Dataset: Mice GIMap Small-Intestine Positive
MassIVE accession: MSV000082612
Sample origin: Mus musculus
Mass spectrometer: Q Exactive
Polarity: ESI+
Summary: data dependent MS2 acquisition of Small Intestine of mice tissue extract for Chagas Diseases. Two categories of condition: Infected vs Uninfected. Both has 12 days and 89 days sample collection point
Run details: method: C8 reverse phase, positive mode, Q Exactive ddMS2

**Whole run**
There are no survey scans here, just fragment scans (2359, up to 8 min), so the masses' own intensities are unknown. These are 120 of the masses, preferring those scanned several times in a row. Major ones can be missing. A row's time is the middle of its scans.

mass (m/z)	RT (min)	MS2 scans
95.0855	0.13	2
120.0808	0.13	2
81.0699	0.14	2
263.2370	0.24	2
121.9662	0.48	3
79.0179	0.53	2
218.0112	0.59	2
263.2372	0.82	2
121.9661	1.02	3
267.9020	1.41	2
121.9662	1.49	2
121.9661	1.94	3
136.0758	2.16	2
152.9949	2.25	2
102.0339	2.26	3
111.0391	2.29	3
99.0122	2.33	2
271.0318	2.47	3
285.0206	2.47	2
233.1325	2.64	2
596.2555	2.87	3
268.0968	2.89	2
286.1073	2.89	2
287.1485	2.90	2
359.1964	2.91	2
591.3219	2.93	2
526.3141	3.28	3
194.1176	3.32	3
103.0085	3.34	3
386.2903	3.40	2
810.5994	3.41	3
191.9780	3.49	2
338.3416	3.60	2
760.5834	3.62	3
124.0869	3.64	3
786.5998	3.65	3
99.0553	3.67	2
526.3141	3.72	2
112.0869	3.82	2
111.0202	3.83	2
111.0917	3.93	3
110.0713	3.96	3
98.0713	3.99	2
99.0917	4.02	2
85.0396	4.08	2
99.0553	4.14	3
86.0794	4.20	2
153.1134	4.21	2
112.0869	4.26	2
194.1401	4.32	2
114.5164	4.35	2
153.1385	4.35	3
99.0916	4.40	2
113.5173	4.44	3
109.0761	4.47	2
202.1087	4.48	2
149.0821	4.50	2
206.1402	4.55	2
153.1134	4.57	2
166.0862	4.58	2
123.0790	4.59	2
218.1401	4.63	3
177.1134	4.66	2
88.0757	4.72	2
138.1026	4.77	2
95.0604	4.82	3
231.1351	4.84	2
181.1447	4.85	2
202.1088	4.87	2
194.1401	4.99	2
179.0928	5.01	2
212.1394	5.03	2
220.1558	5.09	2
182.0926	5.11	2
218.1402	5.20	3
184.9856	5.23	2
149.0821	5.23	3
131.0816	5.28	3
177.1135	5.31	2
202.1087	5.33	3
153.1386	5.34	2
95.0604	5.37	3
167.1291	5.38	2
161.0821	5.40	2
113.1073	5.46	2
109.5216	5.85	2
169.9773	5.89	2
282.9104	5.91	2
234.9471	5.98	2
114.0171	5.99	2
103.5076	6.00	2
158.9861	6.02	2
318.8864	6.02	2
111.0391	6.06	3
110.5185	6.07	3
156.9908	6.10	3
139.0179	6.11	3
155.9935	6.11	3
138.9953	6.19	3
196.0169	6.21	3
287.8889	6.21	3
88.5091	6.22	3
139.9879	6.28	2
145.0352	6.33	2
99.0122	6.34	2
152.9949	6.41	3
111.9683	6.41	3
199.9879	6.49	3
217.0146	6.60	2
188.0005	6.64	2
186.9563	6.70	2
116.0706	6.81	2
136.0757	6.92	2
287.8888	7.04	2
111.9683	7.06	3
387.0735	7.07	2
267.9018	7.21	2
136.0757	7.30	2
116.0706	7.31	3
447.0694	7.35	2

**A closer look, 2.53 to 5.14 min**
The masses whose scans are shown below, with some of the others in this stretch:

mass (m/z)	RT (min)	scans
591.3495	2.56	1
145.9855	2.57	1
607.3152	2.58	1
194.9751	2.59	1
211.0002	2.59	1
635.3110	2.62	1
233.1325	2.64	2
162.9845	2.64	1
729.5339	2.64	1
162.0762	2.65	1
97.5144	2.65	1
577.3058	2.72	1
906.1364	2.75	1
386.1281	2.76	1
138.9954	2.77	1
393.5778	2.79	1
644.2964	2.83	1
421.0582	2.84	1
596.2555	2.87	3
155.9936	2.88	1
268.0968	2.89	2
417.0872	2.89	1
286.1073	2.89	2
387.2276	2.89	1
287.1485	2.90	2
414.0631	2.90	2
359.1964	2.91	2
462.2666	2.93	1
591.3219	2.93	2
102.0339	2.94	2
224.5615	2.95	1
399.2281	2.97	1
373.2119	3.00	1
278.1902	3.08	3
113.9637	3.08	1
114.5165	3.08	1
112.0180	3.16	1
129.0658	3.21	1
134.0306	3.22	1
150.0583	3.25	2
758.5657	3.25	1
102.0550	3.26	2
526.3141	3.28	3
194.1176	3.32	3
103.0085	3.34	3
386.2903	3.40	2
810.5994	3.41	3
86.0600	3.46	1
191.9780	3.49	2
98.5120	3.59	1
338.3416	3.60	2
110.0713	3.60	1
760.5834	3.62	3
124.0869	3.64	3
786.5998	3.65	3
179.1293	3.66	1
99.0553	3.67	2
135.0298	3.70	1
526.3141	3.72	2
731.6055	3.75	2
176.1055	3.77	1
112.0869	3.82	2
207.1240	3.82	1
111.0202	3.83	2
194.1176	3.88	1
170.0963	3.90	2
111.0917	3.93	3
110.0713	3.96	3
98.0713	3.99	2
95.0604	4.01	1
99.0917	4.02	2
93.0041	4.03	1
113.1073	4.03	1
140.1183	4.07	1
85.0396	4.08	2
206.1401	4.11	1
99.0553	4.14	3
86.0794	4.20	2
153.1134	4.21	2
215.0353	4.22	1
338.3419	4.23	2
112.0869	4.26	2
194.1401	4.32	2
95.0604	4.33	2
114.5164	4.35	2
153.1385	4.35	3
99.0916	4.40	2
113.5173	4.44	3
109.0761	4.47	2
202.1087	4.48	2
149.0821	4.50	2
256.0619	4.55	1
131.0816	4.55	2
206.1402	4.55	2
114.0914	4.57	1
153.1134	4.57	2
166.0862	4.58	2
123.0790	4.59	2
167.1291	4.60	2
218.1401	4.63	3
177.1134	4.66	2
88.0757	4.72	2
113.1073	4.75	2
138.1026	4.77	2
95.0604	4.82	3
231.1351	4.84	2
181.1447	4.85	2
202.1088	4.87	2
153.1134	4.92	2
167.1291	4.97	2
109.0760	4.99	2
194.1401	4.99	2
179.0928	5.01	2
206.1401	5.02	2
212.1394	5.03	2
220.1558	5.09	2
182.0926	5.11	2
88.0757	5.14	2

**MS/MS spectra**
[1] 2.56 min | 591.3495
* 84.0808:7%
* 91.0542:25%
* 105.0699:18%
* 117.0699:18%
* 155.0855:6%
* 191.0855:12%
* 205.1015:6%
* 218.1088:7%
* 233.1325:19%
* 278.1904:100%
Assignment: By mass alone: 155.0855 C12H11+, 117.0699 C9H9+, 105.0699 C8H9+, 91.0542 C7H7+, 84.0808 C5H10N+. Formula candidates: C28H51N2O11+, score 0.15.

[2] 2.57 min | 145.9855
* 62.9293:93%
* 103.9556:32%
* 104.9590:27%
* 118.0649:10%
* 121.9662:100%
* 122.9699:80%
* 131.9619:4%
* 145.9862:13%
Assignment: Likely inorganic or metal-containing ion. Confidence 0.80.

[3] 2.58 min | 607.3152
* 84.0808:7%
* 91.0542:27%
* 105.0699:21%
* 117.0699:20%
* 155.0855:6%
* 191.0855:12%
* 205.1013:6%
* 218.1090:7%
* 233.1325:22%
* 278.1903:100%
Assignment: By mass alone: 155.0855 C12H11+, 117.0699 C9H9+, 105.0699 C8H9+, 91.0542 C7H7+, 84.0808 C5H10N+.

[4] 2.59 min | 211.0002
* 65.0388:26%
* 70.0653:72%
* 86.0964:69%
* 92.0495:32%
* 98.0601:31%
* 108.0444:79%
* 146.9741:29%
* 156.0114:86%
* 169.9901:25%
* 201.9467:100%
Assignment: No annotation.

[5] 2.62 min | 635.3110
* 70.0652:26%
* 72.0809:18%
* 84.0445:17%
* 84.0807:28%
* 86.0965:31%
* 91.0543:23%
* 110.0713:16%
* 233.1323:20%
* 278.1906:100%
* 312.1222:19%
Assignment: By mass alone: 110.0713 C5H8N3+, 91.0543 C7H7+, 86.0965 C5H12N+, 84.0807 C5H10N+, 84.0445 C4H6NO+, 72.0809 C4H10N+, 70.0652 C4H8N+. Formula candidates: C39H43N2O6+, score 0.18.

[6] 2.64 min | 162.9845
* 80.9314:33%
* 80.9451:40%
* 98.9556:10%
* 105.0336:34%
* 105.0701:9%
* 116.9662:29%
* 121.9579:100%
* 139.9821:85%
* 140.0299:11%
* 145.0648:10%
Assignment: Unassigned.

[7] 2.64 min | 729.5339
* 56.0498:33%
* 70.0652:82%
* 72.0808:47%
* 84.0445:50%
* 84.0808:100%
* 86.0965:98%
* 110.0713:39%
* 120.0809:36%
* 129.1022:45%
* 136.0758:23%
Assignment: By mass alone: 136.0758 C8H10NO+, 129.1022 C6H13N2O+, 120.0809 C8H10N+, 110.0713 C5H8N3+, 86.0965 C5H12N+, 84.0808 C5H10N+, 84.0445 C4H6NO+, 72.0808 C4H10N+, 70.0652 C4H8N+, 56.0498 C3H6N+.

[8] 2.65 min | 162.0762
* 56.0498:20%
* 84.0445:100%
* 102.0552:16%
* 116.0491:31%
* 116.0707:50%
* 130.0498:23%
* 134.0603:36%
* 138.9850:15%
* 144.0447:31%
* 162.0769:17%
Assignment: Tentatively Glutamic acid gamma methyl ester, COC(=O)CCC(N)C(=O)O or a related isomer (C6H11NO4, [M+H]+). Confidence 0.60. Class: Carboxylic acids and derivatives.
Ranked candidates for C6H11NO4 [M+H]+: Glutamic acid gamma methyl ester, COC(=O)CCC(N)C(=O)O (30%); Aminoadipate, NC(CCCC(=O)O)C(=O)O (4%); methyl glutamate, COC(=O)C(N)CCC(=O)O (3%); none of these (63%)
Annotated peaks: 56.0498 = C3H6N+ (loss of C3H6O4); 84.0445 = C4H6NO+ (loss of C2H6O3); 102.0552 = C4H8NO2+ (loss of C2H4O2); 116.0707 = C5H10NO2+ (loss of CH2O2); 130.0498 = C5H8NO3+ (loss of CH4O); 162.0769 = precursor

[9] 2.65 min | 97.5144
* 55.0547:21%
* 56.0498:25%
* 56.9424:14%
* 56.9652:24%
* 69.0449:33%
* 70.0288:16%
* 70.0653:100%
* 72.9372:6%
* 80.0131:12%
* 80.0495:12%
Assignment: Unknown.

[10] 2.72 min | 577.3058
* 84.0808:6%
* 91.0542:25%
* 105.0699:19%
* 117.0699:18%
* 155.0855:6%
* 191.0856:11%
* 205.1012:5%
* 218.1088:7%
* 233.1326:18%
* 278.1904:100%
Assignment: By mass alone: 155.0855 C12H11+, 117.0699 C9H9+, 105.0699 C8H9+, 91.0542 C7H7+, 84.0808 C5H10N+. Formula candidates: C37H41N2O4+, score 0.33.

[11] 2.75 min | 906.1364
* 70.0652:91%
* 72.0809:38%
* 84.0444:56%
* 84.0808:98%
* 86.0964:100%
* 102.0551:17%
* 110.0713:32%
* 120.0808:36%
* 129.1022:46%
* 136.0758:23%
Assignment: By mass alone: 136.0758 C8H10NO+, 129.1022 C6H13N2O+, 120.0808 C8H10N+, 110.0713 C5H8N3+, 102.0551 C4H8NO2+, 86.0964 C5H12N+, 84.0808 C5H10N+, 84.0444 C4H6NO+, 72.0809 C4H10N+, 70.0652 C4H8N+.

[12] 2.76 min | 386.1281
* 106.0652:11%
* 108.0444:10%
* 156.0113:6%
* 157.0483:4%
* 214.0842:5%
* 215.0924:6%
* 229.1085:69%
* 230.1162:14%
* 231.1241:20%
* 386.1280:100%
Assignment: Level 3: related to the [M+H]+ ion of Sulfapyrazole, Cc1cc(NS(=O)(=O)c2ccc(N)cc2)n(-c2ccccc2)n1, with +C2H3NO (+57.0215 Da). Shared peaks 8, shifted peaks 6. Formula C18H19N5O3S, [M+H]+. The formula is firmer than the structure.
Annotated peaks: 106.0652 = C7H8N+; 108.0444 = C6H6NO+; 156.0113 = C6H6NO2S+; 215.0924 = C11H11N4O+ (loss of C7H9NO2S); 229.1085 = C12H13N4O+ (loss of C6H7NO2S); 230.1162 = C12H14N4O+•; 231.1241 = C12H15N4O+ (loss of C6H5NO2S); 386.1280 = precursor

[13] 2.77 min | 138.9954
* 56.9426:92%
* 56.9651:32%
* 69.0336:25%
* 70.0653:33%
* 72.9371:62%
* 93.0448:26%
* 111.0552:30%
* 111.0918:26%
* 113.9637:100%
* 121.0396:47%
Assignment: Likely inorganic or metal-containing ion. Confidence 0.80.

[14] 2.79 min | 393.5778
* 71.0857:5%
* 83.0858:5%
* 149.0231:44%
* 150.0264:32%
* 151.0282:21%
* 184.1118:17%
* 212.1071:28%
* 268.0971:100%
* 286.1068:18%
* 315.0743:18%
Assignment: By mass alone: 83.0858 C6H11+, 71.0857 C5H11+.

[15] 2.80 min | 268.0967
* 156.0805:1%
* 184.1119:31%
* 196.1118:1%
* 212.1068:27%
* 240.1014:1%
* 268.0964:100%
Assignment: Ion formula C16H14NO3+; adduct and structure open. Confidence 0.96. Class: Coumarins and derivatives.
Annotated peaks: 184.1119 = C13H14N+ (loss of C3O3); 212.1068 = C14H14NO+ (loss of C2O2); 268.0964 = precursor

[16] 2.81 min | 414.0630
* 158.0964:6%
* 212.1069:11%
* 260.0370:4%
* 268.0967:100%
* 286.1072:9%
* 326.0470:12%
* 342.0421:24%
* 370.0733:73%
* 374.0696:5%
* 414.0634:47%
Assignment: Neutral losses: CO2 to 370.0733. Formula candidates: C12H20N3O9S2+, score 0.51. Top candidate: [M+H]+ of C12H19N3O9S2. If C12H20N3O9S2+: fragments: 370.0733 C11H20N3O7S2+, 342.0421 C9H16N3O7S2+, 326.0470 C9H16N3O6S2+, 268.0967 C8H18N3O5S+, 260.0370 C5H14N3O5S2+, 158.0964 C11H12N+.

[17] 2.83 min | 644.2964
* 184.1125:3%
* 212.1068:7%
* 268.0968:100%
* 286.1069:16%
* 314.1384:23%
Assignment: Likely Coumarin 314, CCOC(=O)c1cc2cc3c4c(c2oc1=O)CCCN4CCC3 (C18H19NO4, [2M+NH4]+). Another ion of the same compound would help confirm this. Confidence 0.74.
Annotated peaks: 212.1068 = C14H14NO+; 268.0968 = C16H14NO3+ (*C(=O)c1cc2cc3c4c(c2oc1=O)CCCN4CCC3); 286.1069 = C16H16NO4+ (*OC(=O)c1cc2cc3c4c(c2oc1=O)CCCN4CCC3); 314.1384 = C18H20NO4+

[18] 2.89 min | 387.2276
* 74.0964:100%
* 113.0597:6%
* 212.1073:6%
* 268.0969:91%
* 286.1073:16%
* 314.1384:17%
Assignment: C22H31N2O4+; most likely C22H30N2O4 as [M+H]+. No structure assigned. Confidence 0.88.
Annotated peaks: 74.0964 = C4H12N+; 113.0597 = C6H9O2+; 212.1073 = C14H14NO+ (loss of C8H17NO3); 286.1073 = C16H16NO4+ (loss of C6H15N); 314.1384 = C18H20NO4+ (loss of C4H11N)

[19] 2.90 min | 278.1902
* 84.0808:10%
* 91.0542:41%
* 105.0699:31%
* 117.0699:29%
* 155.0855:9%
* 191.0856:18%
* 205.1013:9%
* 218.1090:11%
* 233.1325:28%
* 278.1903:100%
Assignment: [M+H]+ of Amitriptyline (C20H23N); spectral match. CN(C)CCC=C1c2ccccc2CCc2ccccc21. Compound class: Dibenzocycloheptenes.
Annotated peaks: 84.0808 = C5H10N+ (loss of C15H14); 91.0542 = C7H7+ benzyl/tropylium; 105.0699 = C8H9+ (loss of C12H15N); 117.0699 = C9H9+ (loss of C11H15N); 155.0855 = C12H11+ (loss of C8H13N); 191.0856 = C15H11+ (loss of C5H13N); 205.1013 = C16H13+ (*C=C1c2ccccc2CCc2ccccc21); 218.1090 = C17H14+•; 233.1325 = C18H17+ (loss of C2H7N); 278.1903 = precursor

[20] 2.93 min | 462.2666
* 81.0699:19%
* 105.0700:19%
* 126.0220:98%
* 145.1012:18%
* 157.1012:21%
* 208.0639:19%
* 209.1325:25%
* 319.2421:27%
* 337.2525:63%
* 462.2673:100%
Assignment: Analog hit: Taurocholic acid | CC(CCC(=O)NCCS(=O)(=O)O)C1CCC2C3C(O)CC4CC(O)CCC4(C)C3CC(O)C12C | [M+H-2H2O]+ | delta -18.0106 | -H2O. 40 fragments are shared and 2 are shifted. Ion formula C26H40NO4S+. The link is tentative.
Annotated peaks: 81.0699 = C6H9+; 105.0700 = C8H9+; 126.0220 = C2H8NO3S+; 145.1012 = C11H13+; 157.1012 = C12H13+; 208.0639 = C7H14NO4S+; 209.1325 = C16H17+; 319.2421 = C24H31+; 337.2525 = C24H33O+ (loss of C2H7NO3S); 462.2673 = precursor

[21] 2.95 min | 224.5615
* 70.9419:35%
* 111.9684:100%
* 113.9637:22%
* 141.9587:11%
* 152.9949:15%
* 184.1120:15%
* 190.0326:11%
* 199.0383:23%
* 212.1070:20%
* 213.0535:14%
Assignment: Likely inorganic or metal-containing ion. Confidence 0.65.

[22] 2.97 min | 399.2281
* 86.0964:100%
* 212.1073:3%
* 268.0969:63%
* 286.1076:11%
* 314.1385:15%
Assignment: C23H31N2O4+; most likely C23H30N2O4 as [M+H]+. No structure assigned. Confidence 0.89.
Annotated peaks: 86.0964 = C5H12N+; 268.0969 = C16H14NO3+ (loss of C7H17NO); 286.1076 = C16H16NO4+ (loss of C7H15N); 314.1385 = C18H20NO4+ (loss of C5H11N)

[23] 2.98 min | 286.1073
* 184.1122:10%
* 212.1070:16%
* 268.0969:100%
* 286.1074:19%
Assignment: Likely Coumarin 343, O=C(O)c1cc2cc3c4c(c2oc1=O)CCCN4CCC3 (C16H15NO4, [M+H]+). Confidence 0.81. Class: Coumarins and derivatives.
Ranked candidates for C16H15NO4 [M+H]+: Coumarin 343, O=C(O)c1cc2cc3c4c(c2oc1=O)CCCN4CCC3 (81%); none of these (19%)
Annotated peaks: 184.1122 = C13H14N+ (loss of C3H2O4); 212.1070 = C14H14NO+ (loss of C2H2O3); 268.0969 = C16H14NO3+ (loss of H2O); 286.1074 = precursor

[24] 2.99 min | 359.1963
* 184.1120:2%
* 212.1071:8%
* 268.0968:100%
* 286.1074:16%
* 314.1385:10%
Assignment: Best ion formula, uncertain: C20H27N2O4+. Some main peaks are unassigned, so the spectrum may be mixed.

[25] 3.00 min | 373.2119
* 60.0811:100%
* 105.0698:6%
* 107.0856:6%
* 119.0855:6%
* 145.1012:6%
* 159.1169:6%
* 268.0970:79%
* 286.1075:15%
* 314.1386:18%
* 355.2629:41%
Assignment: Neutral losses: C3H9N to 314.1386. By mass alone: 159.1169 C12H15+, 145.1012 C11H13+, 119.0855 C9H11+, 107.0856 C8H11+, 105.0698 C8H9+, 60.0811 C3H10N+.

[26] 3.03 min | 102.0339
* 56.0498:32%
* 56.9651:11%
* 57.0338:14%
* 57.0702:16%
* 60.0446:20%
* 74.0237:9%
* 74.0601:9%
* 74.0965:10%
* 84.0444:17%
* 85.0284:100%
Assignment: No confident match or formula.

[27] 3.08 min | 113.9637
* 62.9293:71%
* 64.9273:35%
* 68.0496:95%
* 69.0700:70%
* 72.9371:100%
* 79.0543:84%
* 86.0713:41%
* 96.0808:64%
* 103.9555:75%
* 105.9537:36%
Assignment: Likely iron adduct ion: FeC2H4NO+. This scan alone may not settle the call. Confidence 0.95.

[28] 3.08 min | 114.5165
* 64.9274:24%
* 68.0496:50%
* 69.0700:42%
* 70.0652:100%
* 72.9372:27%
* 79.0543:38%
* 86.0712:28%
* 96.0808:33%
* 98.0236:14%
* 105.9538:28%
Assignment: No annotation.

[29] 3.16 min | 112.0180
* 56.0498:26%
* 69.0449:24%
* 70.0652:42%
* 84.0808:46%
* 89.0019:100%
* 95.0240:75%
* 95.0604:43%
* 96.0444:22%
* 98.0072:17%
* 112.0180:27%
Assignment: No confident match or formula.

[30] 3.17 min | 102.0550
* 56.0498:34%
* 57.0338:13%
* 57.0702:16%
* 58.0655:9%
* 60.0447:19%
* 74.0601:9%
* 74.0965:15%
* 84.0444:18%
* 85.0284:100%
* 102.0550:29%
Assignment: Ion formula C4H8NO2+; adduct and structure open. Possibly formed in the source. Confidence 1.00.
Annotated peaks: 56.0498 = C3H6N+ (loss of CH2O2); 57.0338 = C3H5O+ (loss of CH3NO); 58.0655 = C3H8N+ (loss of CO2); 60.0447 = C2H6NO+ (loss of C2H2O); 74.0601 = C3H8NO+ (loss of CO); 84.0444 = C4H6NO+ (loss of H2O); 85.0284 = C4H5O2+ (loss of NH3); 102.0550 = precursor

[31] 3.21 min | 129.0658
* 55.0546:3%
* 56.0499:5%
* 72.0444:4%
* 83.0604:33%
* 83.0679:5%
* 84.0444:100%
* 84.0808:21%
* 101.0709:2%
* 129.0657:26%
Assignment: Likely Glutamine, NC(=O)CCC(N)C(=O)O or a close isomer (C5H10N2O3, [M+H-H2O]+). Confidence 0.82. Class: Carboxylic acids and derivatives.
Ranked candidates for C5H10N2O3 [M+H-H2O]+: Glutamine, NC(=O)CCC(N)C(=O)O (45%); none of these (55%)
Annotated peaks: 56.0499 = C3H6N+ (loss of C2H3NO2); 83.0604 = C4H7N2+ (loss of CH2O2); 84.0444 = C4H6NO+ (loss of CH3NO); 129.0657 = precursor

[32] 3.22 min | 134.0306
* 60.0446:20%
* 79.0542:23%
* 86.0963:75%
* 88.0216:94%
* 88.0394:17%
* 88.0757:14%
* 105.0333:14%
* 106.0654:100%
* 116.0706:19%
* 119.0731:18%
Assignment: By mass alone: 88.0394 C3H6NO2+, 60.0446 C2H6NO+.

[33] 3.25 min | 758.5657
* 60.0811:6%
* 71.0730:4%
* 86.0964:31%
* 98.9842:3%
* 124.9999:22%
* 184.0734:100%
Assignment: Lipid PC 34:2 (C42H80NO8P, [M+H]+); chains and positions are not fixed. Confidence 1.00.
Annotated peaks: 60.0811 = C3H10N+; 86.0964 = C5H12N+; 124.9999 = C2H6O4P+; 184.0734 = C5H15NO4P+

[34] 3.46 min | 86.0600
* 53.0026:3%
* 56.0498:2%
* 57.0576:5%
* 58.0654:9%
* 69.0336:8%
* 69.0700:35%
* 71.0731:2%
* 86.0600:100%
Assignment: C4H8NO+; most likely C4H7NO as [M+H]+. No structure assigned.

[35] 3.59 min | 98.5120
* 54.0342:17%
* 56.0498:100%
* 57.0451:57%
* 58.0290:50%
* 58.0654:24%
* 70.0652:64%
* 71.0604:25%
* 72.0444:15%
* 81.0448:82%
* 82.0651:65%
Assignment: No confident match or formula.

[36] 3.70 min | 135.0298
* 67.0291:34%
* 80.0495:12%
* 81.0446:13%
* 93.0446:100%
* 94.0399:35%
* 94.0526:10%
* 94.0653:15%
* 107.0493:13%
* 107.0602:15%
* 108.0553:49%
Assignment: By mass alone: 80.0495 C5H6N+, 67.0291 C3H3N2+.

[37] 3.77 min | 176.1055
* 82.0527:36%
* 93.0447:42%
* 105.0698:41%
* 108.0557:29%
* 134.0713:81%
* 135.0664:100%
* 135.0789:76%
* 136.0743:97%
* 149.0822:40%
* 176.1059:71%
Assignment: By mass alone: 149.0822 C7H9N4+, 135.0664 C6H7N4+, 134.0713 C7H8N3+, 108.0557 C5H6N3+, 105.0698 C8H9+.

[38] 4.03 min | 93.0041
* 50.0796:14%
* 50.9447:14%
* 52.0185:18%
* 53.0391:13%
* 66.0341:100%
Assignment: Unassigned.

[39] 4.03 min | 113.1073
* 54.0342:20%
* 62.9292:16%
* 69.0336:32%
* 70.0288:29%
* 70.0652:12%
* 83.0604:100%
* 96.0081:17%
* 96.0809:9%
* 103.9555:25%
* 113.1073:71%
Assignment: C6H13N2+; most likely C6H12N2 as [M+H]+. No structure assigned. Confidence 0.95.
Ranked candidates for C6H12N2 [M+H]+: 1,4-Diazabicyclo[2.2.2]octane, C1CN2CCN1CC2 (15%); 5,6-dimethyl-1,2,3,6-tetrahydropyrazine, CC1=NCCNC1C (4%); none of these (81%)
Annotated peaks: 54.0342 = C3H4N+ (loss of C3H9N); 70.0652 = C4H8N+ (loss of C2H5N); 83.0604 = C4H7N2+ (loss of C2H6); 96.0809 = C6H10N+ (loss of NH3); 113.1073 = precursor

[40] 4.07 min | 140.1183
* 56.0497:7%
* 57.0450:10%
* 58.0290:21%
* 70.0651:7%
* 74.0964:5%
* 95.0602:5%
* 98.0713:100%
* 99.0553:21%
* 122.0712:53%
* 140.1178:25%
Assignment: Ion formula C7H14N3+; adduct and structure open. Confidence 1.00.
Annotated peaks: 56.0497 = C3H6N+ (loss of C4H8N2); 57.0450 = C2H5N2+ (loss of C5H9N); 70.0651 = C4H8N+ (loss of C3H6N2); 74.0964 = C4H12N+ (loss of C3H2N2); 95.0602 = C5H7N2+ (loss of C2H7N); 98.0713 = C4H8N3+ (loss of C3H6); 140.1178 = precursor

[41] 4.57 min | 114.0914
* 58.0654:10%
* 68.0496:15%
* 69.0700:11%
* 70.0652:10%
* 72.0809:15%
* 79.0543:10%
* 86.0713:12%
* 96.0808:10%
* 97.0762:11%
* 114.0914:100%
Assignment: Ion formula C6H12NO+; adduct and structure open. This scan alone may not settle the call. Confidence 0.98.
Ranked candidates for C6H11NO [M+H]+: Caprolactam, OC1=NCCCCC1 (16%); 3-iminohexan-2-one, CCCC(=N)C(C)=O (5%); 2-hydroxyhexanenitrile, CCCCC(O)C#N (4%); none of these (75%)
Annotated peaks: 58.0654 = C3H8N+ (loss of C3H4O); 68.0496 = C4H6N+ (loss of C2H6O); 69.0700 = C5H9+ (loss of CH3NO); 70.0652 = C4H8N+ (loss of C2H4O); 72.0809 = C4H10N+ (loss of C2H2O); 79.0543 = C6H7+ (loss of H2O + NH3); 96.0808 = C6H10N+ (loss of H2O); 114.0914 = precursor

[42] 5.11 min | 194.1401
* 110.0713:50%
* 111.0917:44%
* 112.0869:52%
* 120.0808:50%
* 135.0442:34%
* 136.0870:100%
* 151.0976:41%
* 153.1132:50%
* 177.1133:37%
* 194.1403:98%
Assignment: Best ion formula, uncertain: C9H16N5+. Confidence 0.83.
Annotated peaks: 110.0713 = C5H8N3+ (loss of C4H8N2); 111.0917 = C6H11N2+ (loss of C3H5N3); 112.0869 = C5H10N3+ (loss of C4H6N2); 136.0870 = C7H10N3+ (loss of C2H6N2); 151.0976 = C7H11N4+ (loss of C2H5N); 153.1132 = C7H13N4+ (loss of C2H3N); 194.1403 = precursor

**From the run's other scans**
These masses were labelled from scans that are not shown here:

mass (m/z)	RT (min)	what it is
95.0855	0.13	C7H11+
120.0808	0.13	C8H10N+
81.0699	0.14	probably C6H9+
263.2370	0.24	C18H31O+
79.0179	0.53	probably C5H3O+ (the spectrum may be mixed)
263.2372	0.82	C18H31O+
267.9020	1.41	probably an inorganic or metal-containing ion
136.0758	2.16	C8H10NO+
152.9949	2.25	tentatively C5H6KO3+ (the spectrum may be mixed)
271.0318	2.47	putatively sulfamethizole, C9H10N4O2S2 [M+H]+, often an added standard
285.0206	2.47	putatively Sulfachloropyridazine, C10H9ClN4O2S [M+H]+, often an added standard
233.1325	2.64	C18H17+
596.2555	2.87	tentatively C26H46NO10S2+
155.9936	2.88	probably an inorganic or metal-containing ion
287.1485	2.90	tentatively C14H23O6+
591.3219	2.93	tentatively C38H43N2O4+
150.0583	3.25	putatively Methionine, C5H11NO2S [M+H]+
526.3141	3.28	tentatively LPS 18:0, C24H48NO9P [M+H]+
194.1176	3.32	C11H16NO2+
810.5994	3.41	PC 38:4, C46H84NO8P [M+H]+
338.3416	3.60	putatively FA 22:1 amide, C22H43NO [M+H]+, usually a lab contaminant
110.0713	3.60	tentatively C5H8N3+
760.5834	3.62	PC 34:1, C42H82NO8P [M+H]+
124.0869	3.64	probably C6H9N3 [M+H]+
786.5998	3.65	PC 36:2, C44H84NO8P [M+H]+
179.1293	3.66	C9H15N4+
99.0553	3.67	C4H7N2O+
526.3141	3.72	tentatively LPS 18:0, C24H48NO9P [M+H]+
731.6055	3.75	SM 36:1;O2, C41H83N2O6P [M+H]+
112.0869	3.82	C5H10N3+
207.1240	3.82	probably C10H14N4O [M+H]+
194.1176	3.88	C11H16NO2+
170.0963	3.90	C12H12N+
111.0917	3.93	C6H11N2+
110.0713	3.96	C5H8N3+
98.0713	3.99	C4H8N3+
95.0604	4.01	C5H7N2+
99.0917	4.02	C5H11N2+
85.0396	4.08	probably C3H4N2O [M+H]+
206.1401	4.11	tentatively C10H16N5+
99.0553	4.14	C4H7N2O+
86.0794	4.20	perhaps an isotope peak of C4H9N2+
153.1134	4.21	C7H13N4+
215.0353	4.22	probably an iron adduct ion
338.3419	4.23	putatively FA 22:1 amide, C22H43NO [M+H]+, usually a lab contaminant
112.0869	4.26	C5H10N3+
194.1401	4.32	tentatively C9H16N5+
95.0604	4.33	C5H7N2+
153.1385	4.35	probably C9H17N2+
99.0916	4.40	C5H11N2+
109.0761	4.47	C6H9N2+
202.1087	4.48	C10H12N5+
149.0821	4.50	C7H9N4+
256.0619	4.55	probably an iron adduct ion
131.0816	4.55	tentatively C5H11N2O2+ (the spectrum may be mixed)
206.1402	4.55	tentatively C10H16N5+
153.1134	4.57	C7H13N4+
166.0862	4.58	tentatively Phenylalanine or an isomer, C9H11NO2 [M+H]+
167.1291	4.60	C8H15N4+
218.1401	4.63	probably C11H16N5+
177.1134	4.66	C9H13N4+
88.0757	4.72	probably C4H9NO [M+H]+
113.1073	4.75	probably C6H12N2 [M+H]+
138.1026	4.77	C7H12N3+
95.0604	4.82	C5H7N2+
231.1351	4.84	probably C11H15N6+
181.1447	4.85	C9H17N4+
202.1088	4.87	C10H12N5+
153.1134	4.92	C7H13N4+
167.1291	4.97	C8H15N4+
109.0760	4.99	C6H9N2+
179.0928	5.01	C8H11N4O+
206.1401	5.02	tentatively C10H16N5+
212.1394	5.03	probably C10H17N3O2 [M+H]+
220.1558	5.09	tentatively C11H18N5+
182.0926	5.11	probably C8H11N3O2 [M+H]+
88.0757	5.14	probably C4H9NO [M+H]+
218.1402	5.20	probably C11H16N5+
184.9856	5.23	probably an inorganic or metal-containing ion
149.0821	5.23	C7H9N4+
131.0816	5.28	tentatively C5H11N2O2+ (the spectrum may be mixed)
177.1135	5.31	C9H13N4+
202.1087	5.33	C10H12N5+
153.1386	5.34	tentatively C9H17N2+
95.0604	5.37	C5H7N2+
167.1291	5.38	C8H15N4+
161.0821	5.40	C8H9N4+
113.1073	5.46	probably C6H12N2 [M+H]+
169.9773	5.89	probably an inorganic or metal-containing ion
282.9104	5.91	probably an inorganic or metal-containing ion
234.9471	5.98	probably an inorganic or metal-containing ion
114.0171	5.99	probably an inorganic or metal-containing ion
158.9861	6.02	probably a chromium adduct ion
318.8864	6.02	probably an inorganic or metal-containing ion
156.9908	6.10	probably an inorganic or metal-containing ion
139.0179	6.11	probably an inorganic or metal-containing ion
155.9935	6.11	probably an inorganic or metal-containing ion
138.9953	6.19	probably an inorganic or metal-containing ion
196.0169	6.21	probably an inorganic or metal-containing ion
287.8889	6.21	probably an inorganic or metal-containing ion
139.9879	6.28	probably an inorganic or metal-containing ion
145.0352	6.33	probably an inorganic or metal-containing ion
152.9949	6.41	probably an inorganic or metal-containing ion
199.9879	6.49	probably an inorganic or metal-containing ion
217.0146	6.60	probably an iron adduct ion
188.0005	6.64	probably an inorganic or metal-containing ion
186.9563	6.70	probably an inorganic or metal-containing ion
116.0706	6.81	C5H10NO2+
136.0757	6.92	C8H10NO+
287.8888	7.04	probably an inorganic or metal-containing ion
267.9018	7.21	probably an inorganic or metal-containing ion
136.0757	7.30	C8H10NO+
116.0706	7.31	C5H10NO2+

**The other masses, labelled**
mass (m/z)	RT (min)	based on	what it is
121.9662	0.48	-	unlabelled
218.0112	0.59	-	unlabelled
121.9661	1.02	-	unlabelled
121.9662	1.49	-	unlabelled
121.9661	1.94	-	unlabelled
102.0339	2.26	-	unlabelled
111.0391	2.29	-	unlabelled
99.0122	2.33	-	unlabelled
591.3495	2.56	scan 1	unlabelled
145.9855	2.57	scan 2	probably an inorganic or metal-containing ion
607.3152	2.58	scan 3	unlabelled
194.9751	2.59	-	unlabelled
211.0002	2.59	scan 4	unlabelled
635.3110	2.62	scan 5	unlabelled
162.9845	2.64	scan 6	unlabelled
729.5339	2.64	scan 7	unlabelled
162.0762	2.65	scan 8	tentatively Glutamic acid gamma methyl ester or an isomer, C6H11NO4 [M+H]+
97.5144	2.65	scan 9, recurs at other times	unlabelled (perhaps background, or a peak's tail)
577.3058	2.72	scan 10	unlabelled
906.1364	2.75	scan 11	unlabelled
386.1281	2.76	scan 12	probably C18H19N5O3S [M+H]+
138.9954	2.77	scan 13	probably an inorganic or metal-containing ion
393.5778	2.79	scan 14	unlabelled
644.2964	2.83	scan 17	likely Coumarin 314, C18H19NO4 [2M+NH4]+, usually a lab contaminant
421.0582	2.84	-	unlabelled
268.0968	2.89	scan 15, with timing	probably [M+H-H2O]+ of the molecule that gives 286.1073 (likely Coumarin 343), usually a lab contaminant
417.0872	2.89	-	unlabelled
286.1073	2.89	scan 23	likely Coumarin 343, C16H15NO4 [M+H]+, usually a lab contaminant
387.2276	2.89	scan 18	probably C22H30N2O4 [M+H]+
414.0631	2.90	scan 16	unlabelled
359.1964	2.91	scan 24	tentatively C20H27N2O4+ (the spectrum may be mixed)
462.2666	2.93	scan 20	C26H40NO4S+
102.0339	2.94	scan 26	unlabelled
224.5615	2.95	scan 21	probably an inorganic or metal-containing ion
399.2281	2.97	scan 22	probably C23H30N2O4 [M+H]+
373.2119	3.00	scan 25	unlabelled
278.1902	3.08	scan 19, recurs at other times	putatively Amitriptyline, C20H23N [M+H]+ (perhaps background, or a peak's tail)
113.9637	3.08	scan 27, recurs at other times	probably an iron adduct ion (perhaps background, or a peak's tail)
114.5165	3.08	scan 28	unlabelled
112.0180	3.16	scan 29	unlabelled
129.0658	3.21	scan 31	likely Glutamine or an isomer, C5H10N2O3 [M+H-H2O]+
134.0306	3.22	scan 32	unlabelled
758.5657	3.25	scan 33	PC 34:2, C42H80NO8P [M+H]+
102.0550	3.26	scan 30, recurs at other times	C4H8NO2+ (perhaps background, or a peak's tail)
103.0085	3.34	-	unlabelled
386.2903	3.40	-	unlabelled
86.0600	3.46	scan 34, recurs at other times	probably C4H7NO [M+H]+ (perhaps background, or a peak's tail)
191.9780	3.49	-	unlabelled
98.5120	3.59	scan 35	unlabelled
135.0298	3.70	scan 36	unlabelled
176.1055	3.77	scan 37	unlabelled
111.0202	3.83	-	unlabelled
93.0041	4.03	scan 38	unlabelled
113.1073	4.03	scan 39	probably C6H12N2 [M+H]+
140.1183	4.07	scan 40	C7H14N3+
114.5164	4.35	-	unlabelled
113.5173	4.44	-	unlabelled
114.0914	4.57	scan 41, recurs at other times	probably C6H12NO+ (perhaps background, or a peak's tail)
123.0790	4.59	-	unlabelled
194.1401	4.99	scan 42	tentatively C9H16N5+
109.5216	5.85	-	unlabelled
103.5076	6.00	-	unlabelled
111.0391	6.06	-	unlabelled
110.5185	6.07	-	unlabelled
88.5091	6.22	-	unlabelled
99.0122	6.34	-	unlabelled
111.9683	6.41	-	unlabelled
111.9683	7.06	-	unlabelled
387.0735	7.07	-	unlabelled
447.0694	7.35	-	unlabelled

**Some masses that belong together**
- At 2.89 min, 2 masses probably come from one molecule, likely Coumarin 343 (C16H15NO4), usually a lab contaminant: 286.1073 [M+H]+ and 268.0968 [M+H-H2O]+.